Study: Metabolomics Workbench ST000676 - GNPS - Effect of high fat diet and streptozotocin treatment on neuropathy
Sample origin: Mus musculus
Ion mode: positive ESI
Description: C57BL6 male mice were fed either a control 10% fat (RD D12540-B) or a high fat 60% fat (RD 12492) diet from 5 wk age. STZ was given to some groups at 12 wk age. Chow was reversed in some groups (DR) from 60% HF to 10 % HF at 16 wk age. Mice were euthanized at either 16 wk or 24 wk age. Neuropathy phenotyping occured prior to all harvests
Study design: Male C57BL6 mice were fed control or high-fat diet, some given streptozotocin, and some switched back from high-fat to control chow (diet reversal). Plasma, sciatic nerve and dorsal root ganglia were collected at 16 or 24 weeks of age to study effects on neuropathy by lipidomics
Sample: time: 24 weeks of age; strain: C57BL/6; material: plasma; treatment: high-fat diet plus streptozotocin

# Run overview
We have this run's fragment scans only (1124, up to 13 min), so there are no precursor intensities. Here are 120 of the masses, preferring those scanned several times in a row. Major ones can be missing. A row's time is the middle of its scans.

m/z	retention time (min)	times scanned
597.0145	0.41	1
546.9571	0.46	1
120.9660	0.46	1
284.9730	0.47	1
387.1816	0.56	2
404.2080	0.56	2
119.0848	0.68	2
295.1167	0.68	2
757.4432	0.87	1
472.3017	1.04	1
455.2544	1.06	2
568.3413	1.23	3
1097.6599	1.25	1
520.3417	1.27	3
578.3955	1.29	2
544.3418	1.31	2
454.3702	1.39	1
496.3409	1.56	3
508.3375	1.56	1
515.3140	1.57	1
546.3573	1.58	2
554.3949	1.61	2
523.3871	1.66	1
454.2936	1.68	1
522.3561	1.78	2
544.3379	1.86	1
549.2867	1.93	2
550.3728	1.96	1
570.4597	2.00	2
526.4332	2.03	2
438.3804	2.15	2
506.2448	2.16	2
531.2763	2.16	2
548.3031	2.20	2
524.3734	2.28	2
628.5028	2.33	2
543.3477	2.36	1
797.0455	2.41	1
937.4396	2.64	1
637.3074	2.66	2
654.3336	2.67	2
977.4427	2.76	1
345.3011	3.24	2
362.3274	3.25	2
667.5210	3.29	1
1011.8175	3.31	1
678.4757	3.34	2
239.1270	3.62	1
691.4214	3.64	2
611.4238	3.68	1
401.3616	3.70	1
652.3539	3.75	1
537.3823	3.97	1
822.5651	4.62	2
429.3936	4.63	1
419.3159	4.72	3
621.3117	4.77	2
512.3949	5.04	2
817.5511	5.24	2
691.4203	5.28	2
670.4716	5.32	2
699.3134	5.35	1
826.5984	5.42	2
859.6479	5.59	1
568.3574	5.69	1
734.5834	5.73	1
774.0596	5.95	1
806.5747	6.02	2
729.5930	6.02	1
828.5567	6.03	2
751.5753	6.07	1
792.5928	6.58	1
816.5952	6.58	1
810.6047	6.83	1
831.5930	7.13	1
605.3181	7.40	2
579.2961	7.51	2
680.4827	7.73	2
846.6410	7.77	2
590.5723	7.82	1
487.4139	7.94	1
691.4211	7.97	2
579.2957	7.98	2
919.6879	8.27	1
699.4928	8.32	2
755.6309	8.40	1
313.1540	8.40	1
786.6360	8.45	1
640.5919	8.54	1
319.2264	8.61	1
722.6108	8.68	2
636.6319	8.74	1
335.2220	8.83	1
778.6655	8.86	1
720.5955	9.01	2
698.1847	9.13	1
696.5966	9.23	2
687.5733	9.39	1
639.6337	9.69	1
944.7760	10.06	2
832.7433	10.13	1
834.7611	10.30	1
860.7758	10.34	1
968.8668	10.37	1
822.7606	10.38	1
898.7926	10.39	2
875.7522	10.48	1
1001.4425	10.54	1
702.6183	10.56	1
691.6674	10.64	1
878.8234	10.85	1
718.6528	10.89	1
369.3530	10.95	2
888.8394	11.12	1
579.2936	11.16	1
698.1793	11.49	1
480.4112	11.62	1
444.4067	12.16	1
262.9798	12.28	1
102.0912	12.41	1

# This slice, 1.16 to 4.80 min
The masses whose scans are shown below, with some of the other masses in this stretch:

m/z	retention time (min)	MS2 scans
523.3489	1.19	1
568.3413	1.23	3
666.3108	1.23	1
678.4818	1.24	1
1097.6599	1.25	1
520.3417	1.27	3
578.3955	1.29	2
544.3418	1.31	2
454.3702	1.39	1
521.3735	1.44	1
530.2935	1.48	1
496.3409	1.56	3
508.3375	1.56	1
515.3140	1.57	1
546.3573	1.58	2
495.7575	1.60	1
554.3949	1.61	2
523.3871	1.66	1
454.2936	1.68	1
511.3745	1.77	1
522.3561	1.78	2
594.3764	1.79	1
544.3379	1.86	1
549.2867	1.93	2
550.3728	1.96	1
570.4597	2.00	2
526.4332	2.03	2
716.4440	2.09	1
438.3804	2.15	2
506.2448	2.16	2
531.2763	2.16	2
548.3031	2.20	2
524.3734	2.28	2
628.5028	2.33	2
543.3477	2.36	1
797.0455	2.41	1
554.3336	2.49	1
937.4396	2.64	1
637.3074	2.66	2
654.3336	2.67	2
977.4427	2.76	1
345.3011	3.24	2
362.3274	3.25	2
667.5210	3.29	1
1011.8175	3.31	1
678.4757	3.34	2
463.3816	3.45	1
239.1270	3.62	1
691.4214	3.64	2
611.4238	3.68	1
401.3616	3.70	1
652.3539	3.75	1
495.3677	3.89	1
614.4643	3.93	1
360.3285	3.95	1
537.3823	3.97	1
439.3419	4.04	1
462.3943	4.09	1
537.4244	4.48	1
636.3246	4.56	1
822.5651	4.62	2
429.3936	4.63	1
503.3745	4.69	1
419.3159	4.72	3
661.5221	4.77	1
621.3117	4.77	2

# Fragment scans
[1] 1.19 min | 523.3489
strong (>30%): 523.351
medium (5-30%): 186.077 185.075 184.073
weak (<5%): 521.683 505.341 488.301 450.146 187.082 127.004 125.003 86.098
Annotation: Candidate ion formulas, none certain: C25H52N2O7P+, score 0.18.

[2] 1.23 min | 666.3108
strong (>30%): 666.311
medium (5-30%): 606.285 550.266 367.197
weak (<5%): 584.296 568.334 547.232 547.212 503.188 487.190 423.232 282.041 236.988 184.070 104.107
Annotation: Precursor loses C2H4O2 to 606.285. Fragments with one fitting formula: 104.107 C5H14NO+.

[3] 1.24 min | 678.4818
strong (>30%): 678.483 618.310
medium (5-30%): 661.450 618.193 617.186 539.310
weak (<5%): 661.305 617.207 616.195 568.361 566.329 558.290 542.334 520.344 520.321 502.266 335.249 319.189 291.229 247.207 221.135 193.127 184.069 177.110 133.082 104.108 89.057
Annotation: Ion formula probably C35H68NO11+. This scan alone may not settle the call.

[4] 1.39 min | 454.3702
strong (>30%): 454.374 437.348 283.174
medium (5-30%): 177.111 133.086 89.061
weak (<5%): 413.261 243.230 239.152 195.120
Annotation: [M+NH4]+ of C23H48O7; a weak lead is CCCCCCCCCCCOCCOCCOCCOCCOCCOCCO or something close to it. Confidence 0.51. Class: Organooxygen compounds.
Annotated peaks:
- 454.374 C23H52NO7+ precursor
- 437.348 C23H49O7+ (loss of NH3)
- 283.174 C12H27O7+
- 177.111 C8H17O4+
- 133.086 C6H13O3+
Structure candidates for C23H48O7 [M+NH4]+, most likely first:
- CCCCCCCCCCCOCCOCCOCCOCCOCCOCCO (0.39)
- CCCCCCCCCC(C)OCCOCCOCCOCCOCCOCCO (in silico) (0.03)
- other (0.58)

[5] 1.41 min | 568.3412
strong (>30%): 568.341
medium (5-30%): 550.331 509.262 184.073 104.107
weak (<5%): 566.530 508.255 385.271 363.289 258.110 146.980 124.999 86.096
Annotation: Likely the lipid LPC 22:6 (C30H50NO7P, [M+H]+). Confidence 0.71.
Annotated peaks:
- 568.341 C30H51NO7P+ precursor
- 550.331 C30H49NO6P+ (loss of H2O)
- 509.262 C27H42O7P+ (loss of C3H9N)
- 363.289 C23H39O3+
- 184.073 C5H15NO4P+
- 104.107 C5H14NO+

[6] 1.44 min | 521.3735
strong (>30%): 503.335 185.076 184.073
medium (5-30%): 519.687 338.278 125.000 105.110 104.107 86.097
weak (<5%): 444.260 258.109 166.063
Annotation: Fragments with one fitting formula: 104.107 C5H14NO+, 86.097 C5H12N+. Often a marker: 104.107 (choline); isomers are possible.

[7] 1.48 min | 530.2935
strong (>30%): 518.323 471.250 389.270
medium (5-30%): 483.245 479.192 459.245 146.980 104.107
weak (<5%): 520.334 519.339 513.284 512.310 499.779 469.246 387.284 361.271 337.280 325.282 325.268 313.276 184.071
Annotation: Ion formula probably C26H45NO8P+.
Annotated peaks:
- 471.250 C24H40O7P+ (loss of C2H5NO)
- 389.270 C24H37O4+
- 104.107 C5H14NO+

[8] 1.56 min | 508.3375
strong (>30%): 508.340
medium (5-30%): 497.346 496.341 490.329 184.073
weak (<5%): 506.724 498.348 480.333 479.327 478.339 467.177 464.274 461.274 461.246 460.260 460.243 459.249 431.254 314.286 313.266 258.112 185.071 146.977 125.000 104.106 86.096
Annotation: Ion formula probably C25H51NO7P+. Confidence 0.60. Class: Glycerophospholipids.
Annotated peaks:
- 508.340 C25H51NO7P+ precursor
- 490.329 C25H49NO6P+ (loss of H2O)
- 464.274 C22H43NO7P+ (loss of C3H8)
- 431.254 C22H40O6P+
- 314.286 C22H36N+
- 184.073 C5H15NO4P+
- 125.000 C2H6O4P+
- 104.106 C5H14NO+

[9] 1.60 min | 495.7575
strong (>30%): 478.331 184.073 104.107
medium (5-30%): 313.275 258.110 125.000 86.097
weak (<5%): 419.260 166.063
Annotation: Fragments with one fitting formula: 104.107 C5H14NO+, 86.097 C5H12N+. Often a marker: 104.107 (choline); isomers are possible.

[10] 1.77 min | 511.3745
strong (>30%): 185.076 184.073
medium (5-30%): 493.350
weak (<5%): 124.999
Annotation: Candidate ion formulas, none certain: C28H51N2O6+, score 0.10.

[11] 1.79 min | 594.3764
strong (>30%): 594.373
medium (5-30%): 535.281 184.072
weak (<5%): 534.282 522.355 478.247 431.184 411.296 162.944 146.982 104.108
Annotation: Composition C29H57NO9P+; not identified further. Confidence 0.99. Class: Glycerophospholipids.
Annotated peaks:
- 594.373 C29H57NO9P+ precursor
- 522.355 C26H53NO7P+ (loss of C3H4O2)
- 184.072 C5H15NO4P+

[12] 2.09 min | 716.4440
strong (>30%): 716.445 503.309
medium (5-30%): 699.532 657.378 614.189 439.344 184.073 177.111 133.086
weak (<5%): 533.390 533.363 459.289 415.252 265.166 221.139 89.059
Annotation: Ion formula probably C35H68NNaO10P+. This ion alone may not settle the call. Confidence 0.56.
Annotated peaks:
- 716.445 C35H68NNaO10P+ precursor
- 439.344 C26H47O5+

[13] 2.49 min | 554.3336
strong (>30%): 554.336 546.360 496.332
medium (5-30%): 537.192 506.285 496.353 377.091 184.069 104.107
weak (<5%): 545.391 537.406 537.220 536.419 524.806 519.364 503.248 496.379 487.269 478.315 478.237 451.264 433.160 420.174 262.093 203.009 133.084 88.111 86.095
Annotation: Fragments with one fitting formula: 104.107 C5H14NO+, 88.111 C5H14N+. Often a marker: 104.107 (choline); isomers are possible.

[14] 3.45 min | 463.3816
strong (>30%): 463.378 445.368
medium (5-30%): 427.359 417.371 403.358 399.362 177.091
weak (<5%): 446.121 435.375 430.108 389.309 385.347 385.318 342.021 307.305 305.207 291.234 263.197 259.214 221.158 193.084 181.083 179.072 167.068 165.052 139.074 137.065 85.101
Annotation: Composition C29H51O4+; not identified further. Confidence 1.00.
Annotated peaks:
- 463.378 C29H51O4+ precursor
- 445.368 C29H49O3+ (loss of H2O)
- 427.359 C29H47O2+ (loss of 2 H2O)
- 417.371 C28H49O2+ (loss of CH2O2)
- 403.358 C27H47O2+ (loss of C2H4O2)
- 399.362 C28H47O+ (loss of CH2O2 + H2O)
- 385.347 C27H45O+ (loss of C2H6O3)
- 193.084 C11H13O3+
- 177.091 C11H13O2+
- 139.074 C8H11O2+

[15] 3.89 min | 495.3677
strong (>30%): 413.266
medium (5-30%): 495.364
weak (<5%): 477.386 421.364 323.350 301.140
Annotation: Ion formula probably C29H51O6+. This ion alone may not settle the call. Much of the strong signal is not assigned to this ion.

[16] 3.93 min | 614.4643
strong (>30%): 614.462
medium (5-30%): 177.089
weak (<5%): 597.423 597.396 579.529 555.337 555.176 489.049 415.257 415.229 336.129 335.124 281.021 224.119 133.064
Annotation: Candidate ion formulas, none certain: C34H64NO8+, score 0.29.

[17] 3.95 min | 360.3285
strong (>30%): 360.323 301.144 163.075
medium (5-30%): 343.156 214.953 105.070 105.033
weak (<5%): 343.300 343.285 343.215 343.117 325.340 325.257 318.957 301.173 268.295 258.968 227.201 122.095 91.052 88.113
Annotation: Ion formula probably C22H43NNaO+. This ion alone may not settle the call.

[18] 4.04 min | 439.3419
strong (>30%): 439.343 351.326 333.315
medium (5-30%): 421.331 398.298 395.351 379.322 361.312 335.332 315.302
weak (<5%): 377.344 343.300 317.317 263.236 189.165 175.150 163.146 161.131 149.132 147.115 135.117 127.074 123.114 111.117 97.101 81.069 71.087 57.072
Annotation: Composition C26H47O5+; not identified further. Confidence 0.93.
Annotated peaks:
- 439.343 C26H47O5+ precursor
- 421.331 C26H45O4+ (loss of H2O)
- 395.351 C25H47O3+ (loss of CO2)
- 379.322 C24H43O3+ (loss of C2H4O2)
- 377.344 C25H45O2+ (loss of CH2O3)
- 361.312 C24H41O2+ (loss of C2H6O3)
- 351.326 C23H43O2+ (loss of C3H4O3)
- 343.300 C24H39O+
- 335.332 C23H43O+
- 333.315 C23H41O+
- 317.317 C23H41+
- 315.302 C23H39+
- 263.236 C18H31O+
- 161.131 C12H17+
- 149.132 C11H17+
- 147.115 C11H15+
- 135.117 C10H15+
- 127.074 C7H11O2+
- 111.117 C8H15+
- 97.101 C7H13+
- 81.069 C6H9+

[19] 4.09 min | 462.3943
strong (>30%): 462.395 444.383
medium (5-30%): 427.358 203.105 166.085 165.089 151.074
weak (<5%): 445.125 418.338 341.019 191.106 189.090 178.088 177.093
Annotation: Ion formula probably C29H52NO3+. Confidence 0.67.
Annotated peaks:
- 462.395 C29H52NO3+ precursor
- 444.383 C29H50NO2+ (loss of H2O)
- 427.358 C29H47O2+ (loss of H2O + NH3)
- 203.105 C13H15O2+
- 166.085 C9H12NO2+
- 165.089 C10H13O2+
- 151.074 C9H11O2+

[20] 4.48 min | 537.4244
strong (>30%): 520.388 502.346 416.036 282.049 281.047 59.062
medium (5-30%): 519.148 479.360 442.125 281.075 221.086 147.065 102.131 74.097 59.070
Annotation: Fragments with one fitting formula: 74.097 C4H12N+, 59.062 C2H7N2+.

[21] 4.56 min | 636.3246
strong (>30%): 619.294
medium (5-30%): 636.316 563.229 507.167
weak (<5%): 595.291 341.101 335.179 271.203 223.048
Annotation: Candidate ion formulas, none certain: C29H50NO14+, score 0.21. Precursor loses NH3 to 619.294.

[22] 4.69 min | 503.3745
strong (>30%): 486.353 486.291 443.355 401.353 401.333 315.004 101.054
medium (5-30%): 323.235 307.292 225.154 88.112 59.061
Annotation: Fragments with one fitting formula: 88.112 C5H14N+, 59.061 C2H7N2+.

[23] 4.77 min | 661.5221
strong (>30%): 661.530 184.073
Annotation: Candidate ion formulas, none certain: C37H74O7P+, score 0.11.

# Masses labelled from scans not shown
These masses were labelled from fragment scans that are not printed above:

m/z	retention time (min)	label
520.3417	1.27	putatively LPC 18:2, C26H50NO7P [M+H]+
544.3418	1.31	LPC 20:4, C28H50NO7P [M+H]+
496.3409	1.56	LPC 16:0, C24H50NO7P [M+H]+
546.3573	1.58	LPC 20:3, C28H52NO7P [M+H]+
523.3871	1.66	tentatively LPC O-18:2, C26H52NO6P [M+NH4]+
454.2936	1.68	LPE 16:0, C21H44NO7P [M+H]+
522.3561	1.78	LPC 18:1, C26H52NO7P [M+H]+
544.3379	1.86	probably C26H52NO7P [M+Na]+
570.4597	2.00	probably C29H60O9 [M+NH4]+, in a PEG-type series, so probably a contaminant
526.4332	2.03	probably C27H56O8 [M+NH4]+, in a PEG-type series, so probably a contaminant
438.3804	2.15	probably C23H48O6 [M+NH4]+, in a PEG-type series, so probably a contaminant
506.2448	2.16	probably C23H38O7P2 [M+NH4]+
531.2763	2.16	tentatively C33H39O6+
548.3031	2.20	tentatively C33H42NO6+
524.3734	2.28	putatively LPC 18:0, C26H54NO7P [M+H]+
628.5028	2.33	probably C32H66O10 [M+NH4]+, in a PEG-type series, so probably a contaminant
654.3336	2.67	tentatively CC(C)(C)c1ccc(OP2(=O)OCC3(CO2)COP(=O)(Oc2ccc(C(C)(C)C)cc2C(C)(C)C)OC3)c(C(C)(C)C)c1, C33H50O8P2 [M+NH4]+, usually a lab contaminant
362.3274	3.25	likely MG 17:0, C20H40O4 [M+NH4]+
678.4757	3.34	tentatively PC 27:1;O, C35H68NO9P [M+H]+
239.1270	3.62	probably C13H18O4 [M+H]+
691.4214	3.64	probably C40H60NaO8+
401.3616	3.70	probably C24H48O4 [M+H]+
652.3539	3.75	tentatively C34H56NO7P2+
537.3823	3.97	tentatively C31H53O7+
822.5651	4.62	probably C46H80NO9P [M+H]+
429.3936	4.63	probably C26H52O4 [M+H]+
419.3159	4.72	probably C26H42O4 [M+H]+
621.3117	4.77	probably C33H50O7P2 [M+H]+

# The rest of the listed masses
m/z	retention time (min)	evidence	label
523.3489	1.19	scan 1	unknown
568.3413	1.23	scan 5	likely LPC 22:6, C30H50NO7P [M+H]+
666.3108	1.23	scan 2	unknown
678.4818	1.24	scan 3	tentatively C35H68NO11+
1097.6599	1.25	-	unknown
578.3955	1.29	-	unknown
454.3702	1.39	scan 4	tentatively CCCCCCCCCCCOCCOCCOCCOCCOCCOCCO or an isomer, C23H48O7 [M+NH4]+, usually a lab contaminant
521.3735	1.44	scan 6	unknown
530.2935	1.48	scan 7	tentatively C26H45NO8P+
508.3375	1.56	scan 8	tentatively C25H51NO7P+
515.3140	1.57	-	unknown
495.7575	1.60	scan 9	unknown
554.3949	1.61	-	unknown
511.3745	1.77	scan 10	unknown
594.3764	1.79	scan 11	C29H57NO9P+
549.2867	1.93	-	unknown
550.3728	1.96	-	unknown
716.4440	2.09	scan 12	tentatively C35H68NNaO10P+
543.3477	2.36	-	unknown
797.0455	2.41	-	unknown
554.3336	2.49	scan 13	unknown
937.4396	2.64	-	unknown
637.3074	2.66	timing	probably [M+H]+ of the molecule that gives 654.3336 (C33H50O8P2), usually a lab contaminant
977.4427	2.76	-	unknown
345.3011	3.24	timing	probably [M+H]+ of the molecule that gives 362.3274 (likely MG 17:0)
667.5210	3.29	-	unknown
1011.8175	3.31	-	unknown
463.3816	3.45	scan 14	C29H51O4+
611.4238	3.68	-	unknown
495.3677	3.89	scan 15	tentatively C29H51O6+ (the spectrum may be mixed)
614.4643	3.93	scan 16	unknown
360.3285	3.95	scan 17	tentatively C22H43NNaO+
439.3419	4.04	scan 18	C26H47O5+
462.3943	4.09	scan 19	tentatively C29H52NO3+
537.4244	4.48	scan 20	unknown
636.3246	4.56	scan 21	unknown
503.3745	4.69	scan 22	unknown
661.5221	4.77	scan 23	unknown

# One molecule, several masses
- At 2.67 min, 2 masses probably come from one molecule, tentatively CC(C)(C)c1ccc(OP2(=O)OCC3(CO2)COP(=O)(Oc2ccc(C(C)(C)C)cc2C(C)(C)C)OC3)c(C(C)(C)C)c1 (C33H50O8P2), usually a lab contaminant: 654.3336 [M+NH4]+ and 637.3074 [M+H]+.
- At 3.25 min, 2 masses probably come from one molecule, likely MG 17:0 (C20H40O4): 362.3274 [M+NH4]+ and 345.3011 [M+H]+.